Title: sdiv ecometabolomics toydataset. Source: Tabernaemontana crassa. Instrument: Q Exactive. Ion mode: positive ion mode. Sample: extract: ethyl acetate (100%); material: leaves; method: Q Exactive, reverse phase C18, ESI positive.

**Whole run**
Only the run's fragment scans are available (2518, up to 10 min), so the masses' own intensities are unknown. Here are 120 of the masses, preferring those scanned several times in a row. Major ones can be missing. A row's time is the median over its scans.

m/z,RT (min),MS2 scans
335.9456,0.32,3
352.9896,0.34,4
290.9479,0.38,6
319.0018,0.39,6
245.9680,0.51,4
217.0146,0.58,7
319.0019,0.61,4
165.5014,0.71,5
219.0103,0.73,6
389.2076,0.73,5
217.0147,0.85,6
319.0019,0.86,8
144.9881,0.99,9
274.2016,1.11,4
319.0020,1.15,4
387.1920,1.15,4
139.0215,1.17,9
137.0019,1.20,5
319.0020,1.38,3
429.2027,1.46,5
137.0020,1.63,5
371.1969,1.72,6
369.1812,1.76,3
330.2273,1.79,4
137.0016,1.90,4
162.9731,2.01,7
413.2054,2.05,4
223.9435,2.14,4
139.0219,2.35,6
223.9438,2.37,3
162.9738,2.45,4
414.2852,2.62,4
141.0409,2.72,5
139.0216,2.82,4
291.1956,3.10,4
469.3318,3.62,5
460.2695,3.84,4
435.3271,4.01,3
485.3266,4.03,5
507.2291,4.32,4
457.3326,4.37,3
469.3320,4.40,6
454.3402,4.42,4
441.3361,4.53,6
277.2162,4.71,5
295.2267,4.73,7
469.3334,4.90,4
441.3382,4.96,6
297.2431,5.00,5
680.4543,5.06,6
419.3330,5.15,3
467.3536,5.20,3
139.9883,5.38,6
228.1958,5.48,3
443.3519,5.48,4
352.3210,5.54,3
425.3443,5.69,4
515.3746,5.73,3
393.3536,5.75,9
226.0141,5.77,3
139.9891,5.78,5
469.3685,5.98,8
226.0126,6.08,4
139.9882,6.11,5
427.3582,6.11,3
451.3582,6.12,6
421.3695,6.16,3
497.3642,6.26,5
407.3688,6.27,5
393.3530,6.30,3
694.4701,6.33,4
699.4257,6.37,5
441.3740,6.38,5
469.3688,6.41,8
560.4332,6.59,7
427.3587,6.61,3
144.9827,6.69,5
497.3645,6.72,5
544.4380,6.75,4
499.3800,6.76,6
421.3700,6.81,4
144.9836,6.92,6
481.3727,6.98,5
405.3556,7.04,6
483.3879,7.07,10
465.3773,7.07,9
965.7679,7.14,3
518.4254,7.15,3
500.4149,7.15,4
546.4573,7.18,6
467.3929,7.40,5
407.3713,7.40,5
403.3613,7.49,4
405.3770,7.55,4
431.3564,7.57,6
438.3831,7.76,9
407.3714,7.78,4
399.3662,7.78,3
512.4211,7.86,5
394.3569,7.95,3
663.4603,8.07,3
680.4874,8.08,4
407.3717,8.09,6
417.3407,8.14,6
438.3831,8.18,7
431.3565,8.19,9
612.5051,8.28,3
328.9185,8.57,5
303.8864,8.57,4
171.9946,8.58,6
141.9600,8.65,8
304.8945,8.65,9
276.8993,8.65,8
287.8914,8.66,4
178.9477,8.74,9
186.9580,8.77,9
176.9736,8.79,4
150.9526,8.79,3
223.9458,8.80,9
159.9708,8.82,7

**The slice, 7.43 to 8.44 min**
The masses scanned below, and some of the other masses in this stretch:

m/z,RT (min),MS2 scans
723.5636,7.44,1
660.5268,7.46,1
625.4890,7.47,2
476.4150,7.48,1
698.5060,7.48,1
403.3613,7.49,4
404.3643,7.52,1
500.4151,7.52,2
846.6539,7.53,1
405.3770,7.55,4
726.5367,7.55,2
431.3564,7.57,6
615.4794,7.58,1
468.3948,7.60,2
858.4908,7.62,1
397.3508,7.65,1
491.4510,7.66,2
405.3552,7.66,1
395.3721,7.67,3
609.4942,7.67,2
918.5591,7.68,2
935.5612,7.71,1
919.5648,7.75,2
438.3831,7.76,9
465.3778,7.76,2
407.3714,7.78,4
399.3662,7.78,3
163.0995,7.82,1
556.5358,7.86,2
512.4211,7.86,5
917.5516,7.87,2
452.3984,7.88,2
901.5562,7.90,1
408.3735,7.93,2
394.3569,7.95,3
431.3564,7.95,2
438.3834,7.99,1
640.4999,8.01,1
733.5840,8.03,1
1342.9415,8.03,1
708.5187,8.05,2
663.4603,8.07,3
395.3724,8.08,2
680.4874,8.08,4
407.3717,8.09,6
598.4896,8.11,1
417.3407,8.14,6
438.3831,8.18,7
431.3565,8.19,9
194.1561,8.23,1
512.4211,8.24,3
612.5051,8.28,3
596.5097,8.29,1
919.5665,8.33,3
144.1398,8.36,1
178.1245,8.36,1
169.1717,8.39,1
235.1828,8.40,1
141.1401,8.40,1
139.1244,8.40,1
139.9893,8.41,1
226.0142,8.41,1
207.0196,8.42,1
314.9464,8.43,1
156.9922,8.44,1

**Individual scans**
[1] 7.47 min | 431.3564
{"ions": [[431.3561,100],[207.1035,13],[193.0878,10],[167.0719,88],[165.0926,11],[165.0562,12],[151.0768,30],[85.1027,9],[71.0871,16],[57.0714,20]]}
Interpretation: Likely formula C28H46O3 ([M+H]+, ion C28H47O3+). Confidence 0.76.
Peak formulas, by exact mass:
m/z 57.0714 C4H9+
m/z 71.0871 C5H11+
m/z 85.1027 C6H13+
m/z 151.0768 C9H11O2+
m/z 165.0562 C9H9O3+
m/z 165.0926 C10H13O2+
m/z 167.0719 C9H11O3+
m/z 193.0878 C11H13O3+
m/z 207.1035 C12H15O3+
m/z 431.3561 C28H47O3+ precursor
Chance of each structure for C28H46O3 [M+H]+:
CC(=CCC1=C(O)C(C)=C(C)C(=O)C1=O)CCCC(C)CCCC(C)CCCC(C)C: 0.25
CC1=C(C)C2=C(CCC(C)(CCCC(C)CCCC(C)CCCC(C)C)O2)C(=O)C1=O: 0.19
2-hexadecyl-2,7,8-trimethyl-3,4-dihydrochromene-5,6-dione, CCCCCCCCCCCCCCCCC1(C)CCC2=C(O1)C(C)=C(C)C(=O)C2=O: 0.03
other: 0.53

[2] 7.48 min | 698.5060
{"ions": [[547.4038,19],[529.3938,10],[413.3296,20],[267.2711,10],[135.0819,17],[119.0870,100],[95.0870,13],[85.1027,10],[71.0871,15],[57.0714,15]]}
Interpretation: Likely formula C42H64O7 ([M+NH4]+, ion C42H68NO7+). Confidence 0.90.
Peak formulas, by exact mass:
m/z 57.0714 C4H9+
m/z 71.0871 C5H11+
m/z 85.1027 C6H13+
m/z 95.0870 C7H11+
m/z 119.0870 C9H11+
m/z 135.0819 C9H11O+
m/z 267.2711 C18H35O+
m/z 413.3296 C24H45O5+
m/z 529.3938 C33H53O5+
m/z 547.4038 C33H55O6+
Chance of each structure for C42H64O7 [M+NH4]+:
CCCCCCCCCCCCCCCCCC(=O)OCC(O)C1OC(c2ccc(C)c(C)c2)OC2COC(c3ccc(C)c(C)c3)OC21: 0.47
other: 0.53

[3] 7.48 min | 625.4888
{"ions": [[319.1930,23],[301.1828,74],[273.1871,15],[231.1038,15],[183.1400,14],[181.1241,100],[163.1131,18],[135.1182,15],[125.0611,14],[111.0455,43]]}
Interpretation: Best ion formula, uncertain: C40H65O5+. Confidence 0.78.
Peak formulas, by exact mass:
m/z 111.0455 C6H7O2+
m/z 125.0611 C7H9O2+
m/z 135.1182 C10H15+
m/z 163.1131 C11H15O+
m/z 181.1241 C11H17O2+
m/z 183.1400 C11H19O2+
m/z 231.1038 C14H15O3+
m/z 273.1871 C18H25O2+
m/z 301.1828 C19H25O3+
m/z 319.1930 C19H27O4+

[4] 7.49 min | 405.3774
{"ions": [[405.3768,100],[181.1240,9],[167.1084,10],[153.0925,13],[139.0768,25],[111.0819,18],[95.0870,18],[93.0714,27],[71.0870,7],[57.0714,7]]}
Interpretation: Best ion formula, uncertain: C27H49O2+. This scan alone may not settle the call. Confidence 0.67.
Peak formulas, by exact mass:
m/z 57.0714 C4H9+
m/z 71.0870 C5H11+
m/z 93.0714 C7H9+
m/z 95.0870 C7H11+
m/z 111.0819 C7H11O+
m/z 139.0768 C8H11O2+
m/z 153.0925 C9H13O2+
m/z 167.1084 C10H15O2+
m/z 181.1240 C11H17O2+
m/z 405.3768 C27H49O2+ precursor

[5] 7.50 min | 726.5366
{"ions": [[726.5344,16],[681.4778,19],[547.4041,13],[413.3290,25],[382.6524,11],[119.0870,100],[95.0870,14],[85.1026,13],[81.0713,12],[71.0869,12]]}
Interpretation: Mass differences fit C2H7N to 681.4778. Low-mass fragments fit 119.0870 C9H11+, 95.0870 C7H11+, 85.1026 C6H13+, 81.0713 C6H9+, 71.0869 C5H11+.

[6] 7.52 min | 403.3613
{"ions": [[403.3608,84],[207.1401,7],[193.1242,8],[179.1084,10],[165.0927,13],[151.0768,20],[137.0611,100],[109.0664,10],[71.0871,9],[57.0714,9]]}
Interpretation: Composition C27H47O2+; not identified further. Confidence 1.00.
Peak formulas, by exact mass:
m/z 57.0714 C4H9+
m/z 71.0871 C5H11+
m/z 109.0664 C7H9O+
m/z 137.0611 C8H9O2+
m/z 151.0768 C9H11O2+
m/z 165.0927 C10H13O2+
m/z 179.1084 C11H15O2+
m/z 193.1242 C12H17O2+
m/z 207.1401 C13H19O2+
m/z 403.3608 C27H47O2+ precursor
Chance of each structure for C27H46O2 [M+H]+:
delta-Tocopherol, Cc1cc(O)cc2c1OC(C)(CCCC(C)CCCC(C)CCCC(C)C)CC2: 0.36
Cc1cc(O)cc2c1OC(C)C(CCCC(C)CCCC(C)CCCC(C)C)C2: 0.05
2-methyl-6-phytylhydroquinone, CC(=CCc1cc(O)cc(C)c1O)CCCC(C)CCCC(C)CCCC(C)C: 0.03
CC(=CCc1cc(O)c(C)cc1O)CCCC(C)CCCC(C)CCCC(C)C: 0.03
other: 0.53

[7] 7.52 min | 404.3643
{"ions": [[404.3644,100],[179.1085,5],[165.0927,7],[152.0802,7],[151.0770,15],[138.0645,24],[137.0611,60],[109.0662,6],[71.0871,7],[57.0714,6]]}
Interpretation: Best ion formula, uncertain: C27H47O2+. The selected precursor is its M+1 isotope peak. Confidence 0.62.

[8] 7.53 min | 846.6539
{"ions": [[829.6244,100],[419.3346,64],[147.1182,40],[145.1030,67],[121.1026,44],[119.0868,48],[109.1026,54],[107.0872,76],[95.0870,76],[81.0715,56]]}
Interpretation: Mass differences fit NH3 to 829.6244. Low-mass fragments fit 147.1182 C11H15+, 119.0868 C9H11+, 109.1026 C8H13+, 107.0872 C8H11+, 95.0870 C7H11+, 81.0715 C6H9+.

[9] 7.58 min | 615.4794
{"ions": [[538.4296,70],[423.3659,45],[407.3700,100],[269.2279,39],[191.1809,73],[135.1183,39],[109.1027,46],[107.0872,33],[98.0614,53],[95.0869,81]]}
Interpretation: Low-mass fragments fit 135.1183 C10H15+, 109.1027 C8H13+, 107.0872 C8H11+, 98.0614 C5H8NO+, 95.0869 C7H11+. Formula candidates: C37H63N2O5+ 0.08.

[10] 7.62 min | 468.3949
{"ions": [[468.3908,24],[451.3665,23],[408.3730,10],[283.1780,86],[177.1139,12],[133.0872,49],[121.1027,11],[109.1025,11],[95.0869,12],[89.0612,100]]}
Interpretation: Tentatively Hexaethylene glycol monododecyl ether, CCCCCCCCCCCCOCCOCCOCCOCCOCCOCCO or a related isomer (C24H50O7, [M+NH4]+). Confidence 0.65.
Peak formulas, by exact mass:
m/z 95.0869 C7H11+
m/z 109.1025 C8H13+
m/z 283.1780 C12H27O7+
m/z 451.3665 C24H51O7+
m/z 468.3908 C24H54NO7+ precursor

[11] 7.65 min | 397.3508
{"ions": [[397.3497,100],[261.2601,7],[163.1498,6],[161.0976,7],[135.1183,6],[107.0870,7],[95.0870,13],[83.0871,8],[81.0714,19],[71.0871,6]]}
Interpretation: Likely formula C28H44O ([M+H]+, ion C28H45O+). Confidence 0.75. Class: Steroids and steroid derivatives.
Peak formulas, by exact mass:
m/z 71.0871 C5H11+
m/z 81.0714 C6H9+
m/z 83.0871 C6H11+
m/z 95.0870 C7H11+
m/z 107.0870 C8H11+
m/z 135.1183 C10H15+
m/z 161.0976 C11H13O+
m/z 163.1498 C12H19+
m/z 261.2601 C19H33+
m/z 397.3497 C28H45O+ precursor
Chance of each structure for C28H44O [M+H]+:
campesta-3,5-dien-7-one, CC(C)C(C)CCC(C)C1CCC2C3C(=O)C=C4C=CCCC4(C)C3CCC12C: 0.10
other: 0.90

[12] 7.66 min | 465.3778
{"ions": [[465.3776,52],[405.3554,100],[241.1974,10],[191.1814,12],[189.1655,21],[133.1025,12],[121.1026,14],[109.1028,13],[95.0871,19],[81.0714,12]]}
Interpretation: Composition C32H49O2+; not identified further. Confidence 0.99.
Peak formulas, by exact mass:
m/z 81.0714 C6H9+
m/z 95.0871 C7H11+
m/z 109.1028 C8H13+
m/z 133.1025 C10H13+
m/z 189.1655 C14H21+
m/z 191.1814 C14H23+
m/z 241.1974 C18H25+
m/z 405.3554 C30H45+
m/z 465.3776 C32H49O2+ precursor

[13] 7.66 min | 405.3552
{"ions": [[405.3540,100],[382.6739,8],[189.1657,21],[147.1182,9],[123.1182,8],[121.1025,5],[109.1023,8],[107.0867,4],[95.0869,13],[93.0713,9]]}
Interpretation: Composition C30H45+; not identified further. May be an in-source fragment. Confidence 0.94.
Peak formulas, by exact mass:
m/z 93.0713 C7H9+
m/z 95.0869 C7H11+
m/z 107.0867 C8H11+
m/z 109.1023 C8H13+
m/z 123.1182 C9H15+
m/z 147.1182 C11H15+
m/z 189.1657 C14H21+
m/z 405.3540 C30H45+ precursor

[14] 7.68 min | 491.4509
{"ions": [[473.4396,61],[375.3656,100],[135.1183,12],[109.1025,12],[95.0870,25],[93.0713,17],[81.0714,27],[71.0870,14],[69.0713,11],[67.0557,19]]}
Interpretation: Tentatively the lipid FA 32:3;O (C32H58O3, [M+H]+). Confidence 0.68.
Peak formulas, by exact mass:
m/z 67.0557 C5H7+
m/z 69.0713 C5H9+
m/z 71.0870 C5H11+
m/z 81.0714 C6H9+
m/z 93.0713 C7H9+
m/z 95.0870 C7H11+
m/z 109.1025 C8H13+
m/z 135.1183 C10H15+
m/z 375.3656 C26H47O+
m/z 473.4396 C32H57O2+

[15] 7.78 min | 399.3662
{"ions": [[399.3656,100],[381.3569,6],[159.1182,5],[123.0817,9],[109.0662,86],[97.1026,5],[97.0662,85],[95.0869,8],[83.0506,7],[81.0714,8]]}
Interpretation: Tentatively campest-4-en-3-one, CC(C)C(C)CCC(C)C1CCC2C3CCC4=CC(=O)CCC4(C)C3CCC12C (C28H46O, [M+H]+). Confidence 0.70. Class: Steroids and steroid derivatives.
Peak formulas, by exact mass:
m/z 81.0714 C6H9+
m/z 83.0506 C5H7O+
m/z 95.0869 C7H11+
m/z 97.0662 C6H9O+
m/z 97.1026 C7H13+
m/z 109.0662 C7H9O+
m/z 123.0817 C8H11O+
m/z 159.1182 C12H15+
m/z 399.3656 C28H47O+ precursor
Chance of each structure for C28H46O [M+H]+:
campest-4-en-3-one, CC(C)C(C)CCC(C)C1CCC2C3CCC4=CC(=O)CCC4(C)C3CCC12C: 0.70
CCC(C)CCCC(C)C1CCC2C3CCC4=CC(=O)CCC4(C)C3CCC12C: 0.03
other: 0.27

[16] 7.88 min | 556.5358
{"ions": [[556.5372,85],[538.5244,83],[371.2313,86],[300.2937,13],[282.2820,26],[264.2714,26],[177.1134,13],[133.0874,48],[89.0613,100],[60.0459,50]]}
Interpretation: Tentatively the lipid Cer 34:0;O3 (C34H69NO4, [M+H]+). Confidence 0.53.
Peak formulas, by exact mass:
m/z 60.0459 C2H6NO+
m/z 264.2714 C18H34N+
m/z 282.2820 C18H36NO+
m/z 538.5244 C34H68NO3+
m/z 556.5372 C34H70NO4+ precursor

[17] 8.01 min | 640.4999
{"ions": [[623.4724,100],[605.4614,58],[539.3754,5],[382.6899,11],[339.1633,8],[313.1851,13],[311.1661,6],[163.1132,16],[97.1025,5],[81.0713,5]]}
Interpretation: Best ion formula, uncertain: C40H66NO5+. Confidence 0.60.
Peak formulas, by exact mass:
m/z 81.0713 C6H9+
m/z 97.1025 C7H13+
m/z 163.1132 C11H15O+
m/z 311.1661 C20H23O3+
m/z 539.3754 C34H51O5+
m/z 605.4614 C40H61O4+
m/z 623.4724 C40H63O5+

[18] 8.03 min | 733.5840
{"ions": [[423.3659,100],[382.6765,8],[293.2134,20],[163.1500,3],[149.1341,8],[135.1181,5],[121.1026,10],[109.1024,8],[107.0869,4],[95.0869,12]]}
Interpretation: Low-mass fragments fit 149.1341 C11H17+, 109.1024 C8H13+, 95.0869 C7H11+.

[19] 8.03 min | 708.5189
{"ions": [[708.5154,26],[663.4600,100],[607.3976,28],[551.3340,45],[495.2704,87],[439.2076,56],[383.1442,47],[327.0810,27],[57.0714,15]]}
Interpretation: Mass differences fit C2H7N to 663.4600. Low-mass fragments fit 57.0714 C4H9+. Formula candidates: C37H75NO9P+ 0.44.

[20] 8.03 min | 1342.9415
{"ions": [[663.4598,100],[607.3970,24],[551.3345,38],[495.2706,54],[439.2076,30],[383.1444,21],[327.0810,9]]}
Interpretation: Composition C84H130NO8P2+; not identified further. Another ion of the same compound would help confirm this. Much of the strong signal is not assigned to this ion.

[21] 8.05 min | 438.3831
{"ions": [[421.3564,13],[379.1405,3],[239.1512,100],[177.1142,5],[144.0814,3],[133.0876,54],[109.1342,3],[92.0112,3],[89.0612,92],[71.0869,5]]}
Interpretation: Best ion formula, uncertain: C23H52NO6+. This scan alone may not settle the call. Confidence 0.60.
Peak formulas, by exact mass:
m/z 71.0869 C5H11+
m/z 239.1512 C10H23O6+
m/z 421.3564 C23H49O6+
Chance of each structure for C23H48O6 [M+NH4]+:
2-[2-[2-[2-(2-tridecoxyethoxy)ethoxy]ethoxy]ethoxy]ethanol, CCCCCCCCCCCCCOCCOCCOCCOCCOCCO: 0.12
CCCCCCCCCCCC(C)OCCOCCOCCOCCOCCO (in silico): 0.03
other: 0.85

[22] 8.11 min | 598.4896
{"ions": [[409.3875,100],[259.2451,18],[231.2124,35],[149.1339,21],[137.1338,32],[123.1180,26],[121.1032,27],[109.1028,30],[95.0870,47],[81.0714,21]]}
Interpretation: Low-mass fragments fit 149.1339 C11H17+, 137.1338 C10H17+, 123.1180 C9H15+, 109.1028 C8H13+, 95.0870 C7H11+, 81.0714 C6H9+.

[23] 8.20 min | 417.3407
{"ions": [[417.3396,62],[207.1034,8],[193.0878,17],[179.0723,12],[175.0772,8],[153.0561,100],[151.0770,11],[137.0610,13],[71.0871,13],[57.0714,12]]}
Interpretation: Composition C27H45O3+; not identified further. Confidence 1.00.
Peak formulas, by exact mass:
m/z 57.0714 C4H9+
m/z 71.0871 C5H11+
m/z 137.0610 C8H9O2+
m/z 151.0770 C9H11O2+
m/z 153.0561 C8H9O3+
m/z 175.0772 C11H11O2+
m/z 179.0723 C10H11O3+
m/z 193.0878 C11H13O3+
m/z 207.1034 C12H15O3+
m/z 417.3396 C27H45O3+ precursor

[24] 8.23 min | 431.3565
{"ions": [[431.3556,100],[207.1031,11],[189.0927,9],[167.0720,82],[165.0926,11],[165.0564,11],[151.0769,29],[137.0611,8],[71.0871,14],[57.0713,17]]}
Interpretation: Likely formula C28H46O3 ([M+H]+, ion C28H47O3+). Confidence 0.76. Class: Prenol lipids.
Peak formulas, by exact mass:
m/z 57.0713 C4H9+
m/z 71.0871 C5H11+
m/z 137.0611 C8H9O2+
m/z 151.0769 C9H11O2+
m/z 165.0564 C9H9O3+
m/z 165.0926 C10H13O2+
m/z 167.0720 C9H11O3+
m/z 189.0927 C12H13O2+
m/z 207.1031 C12H15O3+
m/z 431.3556 C28H47O3+ precursor
Chance of each structure for C28H46O3 [M+H]+:
CC(=CCC1=C(O)C(C)=C(C)C(=O)C1=O)CCCC(C)CCCC(C)CCCC(C)C: 0.25
CC1=C(C)C2=C(CCC(C)(CCCC(C)CCCC(C)CCCC(C)C)O2)C(=O)C1=O: 0.19
2-hexadecyl-2,7,8-trimethyl-3,4-dihydrochromene-5,6-dione, CCCCCCCCCCCCCCCCC1(C)CCC2=C(O1)C(C)=C(C)C(=O)C2=O: 0.03
other: 0.53

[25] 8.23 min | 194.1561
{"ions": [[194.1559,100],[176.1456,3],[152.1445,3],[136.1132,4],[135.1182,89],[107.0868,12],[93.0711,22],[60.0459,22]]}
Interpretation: Likely formula C12H19NO ([M+H]+, ion C12H20NO+). Confidence 0.86.
Peak formulas, by exact mass:
m/z 60.0459 C2H6NO+
m/z 93.0711 C7H9+
m/z 107.0868 C8H11+
m/z 135.1182 C10H15+
m/z 136.1132 C9H14N+
m/z 194.1559 C12H20NO+ precursor
Chance of each structure for C12H19NO [M+H]+:
N-(1-adamantyl)acetamide, CC(=O)NC12CC3CC(CC(C3)C1)C2: 0.06
N-(4,7,7-trimethyl-3-bicyclo[4.1.0]hept-4-enyl)acetamide, CC(=O)NC1CC2C(C=C1C)C2(C)C: 0.04
other: 0.90

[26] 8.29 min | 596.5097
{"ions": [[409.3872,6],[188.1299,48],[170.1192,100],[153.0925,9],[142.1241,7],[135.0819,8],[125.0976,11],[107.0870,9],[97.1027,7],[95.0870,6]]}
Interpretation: Low-mass fragments fit 135.0819 C9H11O+, 125.0976 C8H13O+, 107.0870 C8H11+, 97.1027 C7H13+, 95.0870 C7H11+.

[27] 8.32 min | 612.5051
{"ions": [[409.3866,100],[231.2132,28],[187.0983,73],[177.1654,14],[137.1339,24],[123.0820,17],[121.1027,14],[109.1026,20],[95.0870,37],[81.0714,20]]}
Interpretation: Likely formula C39H62O4 ([M+NH4]+, ion C39H66NO4+). Confidence 0.85.
Peak formulas, by exact mass:
m/z 81.0714 C6H9+
m/z 95.0870 C7H11+
m/z 109.1026 C8H13+
m/z 123.0820 C8H11O+
m/z 137.1339 C10H17+
m/z 177.1654 C13H21+
m/z 187.0983 C9H15O4+
m/z 231.2132 C17H27+
m/z 409.3866 C30H49+

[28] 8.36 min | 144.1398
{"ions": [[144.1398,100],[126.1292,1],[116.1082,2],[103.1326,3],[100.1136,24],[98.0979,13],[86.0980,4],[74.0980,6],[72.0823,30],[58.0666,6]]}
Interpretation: Likely formula C8H17NO ([M+H]+, ion C8H18NO+). Confidence 0.92.
Peak formulas, by exact mass:
m/z 58.0666 C3H8N+
m/z 72.0823 C4H10N+
m/z 74.0980 C4H12N+
m/z 86.0980 C5H12N+
m/z 98.0979 C6H12N+
m/z 100.1136 C6H14N+
m/z 116.1082 C6H14NO+
m/z 126.1292 C8H16N+
m/z 144.1398 C8H18NO+ precursor
Chance of each structure for C8H17NO [M+H]+:
3-(diethylamino)butan-2-one, CCN(CC)C(C)C(C)=O: 0.26
other: 0.74

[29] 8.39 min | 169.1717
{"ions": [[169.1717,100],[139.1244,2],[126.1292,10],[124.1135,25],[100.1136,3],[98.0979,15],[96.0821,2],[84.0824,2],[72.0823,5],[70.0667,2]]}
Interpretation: Likely formula C10H20N2 ([M+H]+, ion C10H21N2+). Confidence 0.89.
Peak formulas, by exact mass:
m/z 70.0667 C4H8N+
m/z 72.0823 C4H10N+
m/z 84.0824 C5H10N+
m/z 96.0821 C6H10N+
m/z 98.0979 C6H12N+
m/z 100.1136 C6H14N+
m/z 124.1135 C8H14N+
m/z 126.1292 C8H16N+
m/z 139.1244 C8H15N2+
m/z 169.1717 C10H21N2+ precursor

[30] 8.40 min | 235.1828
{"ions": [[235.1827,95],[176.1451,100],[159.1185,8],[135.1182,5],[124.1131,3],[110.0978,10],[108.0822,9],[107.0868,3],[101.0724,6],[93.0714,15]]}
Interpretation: Best ion formula, uncertain: C14H23N2O+. Confidence 0.83.
Peak formulas, by exact mass:
m/z 93.0714 C7H9+
m/z 101.0724 C4H9N2O+
m/z 108.0822 C7H10N+
m/z 110.0978 C7H12N+
m/z 135.1182 C10H15+
m/z 159.1185 C12H15+
m/z 176.1451 C12H18N+
m/z 235.1827 C14H23N2O+ precursor

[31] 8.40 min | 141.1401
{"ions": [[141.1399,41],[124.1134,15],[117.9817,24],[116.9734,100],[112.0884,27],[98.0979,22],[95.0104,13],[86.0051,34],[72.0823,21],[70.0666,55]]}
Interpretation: Likely formula C8H16N2 ([M+H]+, ion C8H17N2+).

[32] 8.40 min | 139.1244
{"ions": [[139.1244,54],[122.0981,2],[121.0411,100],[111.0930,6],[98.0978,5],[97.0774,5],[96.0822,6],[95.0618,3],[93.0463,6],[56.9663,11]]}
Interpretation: Best ion formula, uncertain: C8H15N2+. Much of the strong signal is not assigned to this ion.

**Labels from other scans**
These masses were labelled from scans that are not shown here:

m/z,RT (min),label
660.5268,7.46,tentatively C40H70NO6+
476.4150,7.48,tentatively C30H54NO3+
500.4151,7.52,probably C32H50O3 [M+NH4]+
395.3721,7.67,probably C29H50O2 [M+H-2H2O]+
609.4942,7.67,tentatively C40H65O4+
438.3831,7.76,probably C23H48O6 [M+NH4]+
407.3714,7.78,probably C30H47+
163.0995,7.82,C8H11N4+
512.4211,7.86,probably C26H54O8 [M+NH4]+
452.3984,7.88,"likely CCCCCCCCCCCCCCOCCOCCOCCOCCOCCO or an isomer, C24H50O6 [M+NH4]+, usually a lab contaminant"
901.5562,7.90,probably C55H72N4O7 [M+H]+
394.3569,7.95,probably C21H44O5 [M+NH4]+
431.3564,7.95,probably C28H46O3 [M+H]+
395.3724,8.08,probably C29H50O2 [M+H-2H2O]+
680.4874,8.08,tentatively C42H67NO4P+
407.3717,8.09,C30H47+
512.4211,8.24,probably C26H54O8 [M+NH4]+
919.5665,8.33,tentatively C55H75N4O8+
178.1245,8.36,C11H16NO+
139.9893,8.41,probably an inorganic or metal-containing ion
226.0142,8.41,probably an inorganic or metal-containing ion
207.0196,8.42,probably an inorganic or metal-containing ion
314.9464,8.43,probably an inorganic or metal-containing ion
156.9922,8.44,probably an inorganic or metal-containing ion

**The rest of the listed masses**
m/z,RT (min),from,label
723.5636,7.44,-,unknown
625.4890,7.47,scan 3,tentatively C40H65O5+
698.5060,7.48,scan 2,probably C42H64O7 [M+NH4]+
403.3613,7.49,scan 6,C27H47O2+
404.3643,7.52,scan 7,perhaps an isotope peak of C27H47O2+
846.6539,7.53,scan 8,unknown
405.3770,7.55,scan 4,tentatively C27H49O2+
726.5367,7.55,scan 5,unknown
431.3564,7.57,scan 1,probably C28H46O3 [M+H]+
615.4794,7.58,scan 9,unknown
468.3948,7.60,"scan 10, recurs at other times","tentatively Hexaethylene glycol monododecyl ether or an isomer, C24H50O7 [M+NH4]+, usually a lab contaminant (perhaps background, or a peak's tail)"
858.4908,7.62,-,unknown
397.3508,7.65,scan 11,probably C28H44O [M+H]+
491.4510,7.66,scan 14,"tentatively FA 32:3;O, C32H58O3 [M+H]+"
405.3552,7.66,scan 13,probably C30H45+
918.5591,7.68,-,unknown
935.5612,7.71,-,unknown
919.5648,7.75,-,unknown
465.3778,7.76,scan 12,C32H49O2+
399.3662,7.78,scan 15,"tentatively campest-4-en-3-one, C28H46O [M+H]+"
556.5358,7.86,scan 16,"tentatively Cer 34:0;O3, C34H69NO4 [M+H]+"
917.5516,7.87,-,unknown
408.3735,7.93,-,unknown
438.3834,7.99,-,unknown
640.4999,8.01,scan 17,tentatively C40H66NO5+
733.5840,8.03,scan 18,unknown
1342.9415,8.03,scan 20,probably C84H130NO8P2+ (the spectrum may be mixed)
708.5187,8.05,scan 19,unknown
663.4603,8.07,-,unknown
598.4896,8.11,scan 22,unknown
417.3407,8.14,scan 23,C27H45O3+
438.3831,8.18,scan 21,tentatively C23H52NO6+
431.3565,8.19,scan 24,probably C28H46O3 [M+H]+
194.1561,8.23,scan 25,probably C12H19NO [M+H]+
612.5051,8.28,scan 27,probably C39H62O4 [M+NH4]+
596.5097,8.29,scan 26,unknown
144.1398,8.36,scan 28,probably C8H17NO [M+H]+
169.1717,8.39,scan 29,probably C10H20N2 [M+H]+
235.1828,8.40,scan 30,tentatively C14H23N2O+
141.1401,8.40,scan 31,probably C8H16N2 [M+H]+
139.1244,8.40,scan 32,tentatively C8H15N2+ (the spectrum may be mixed)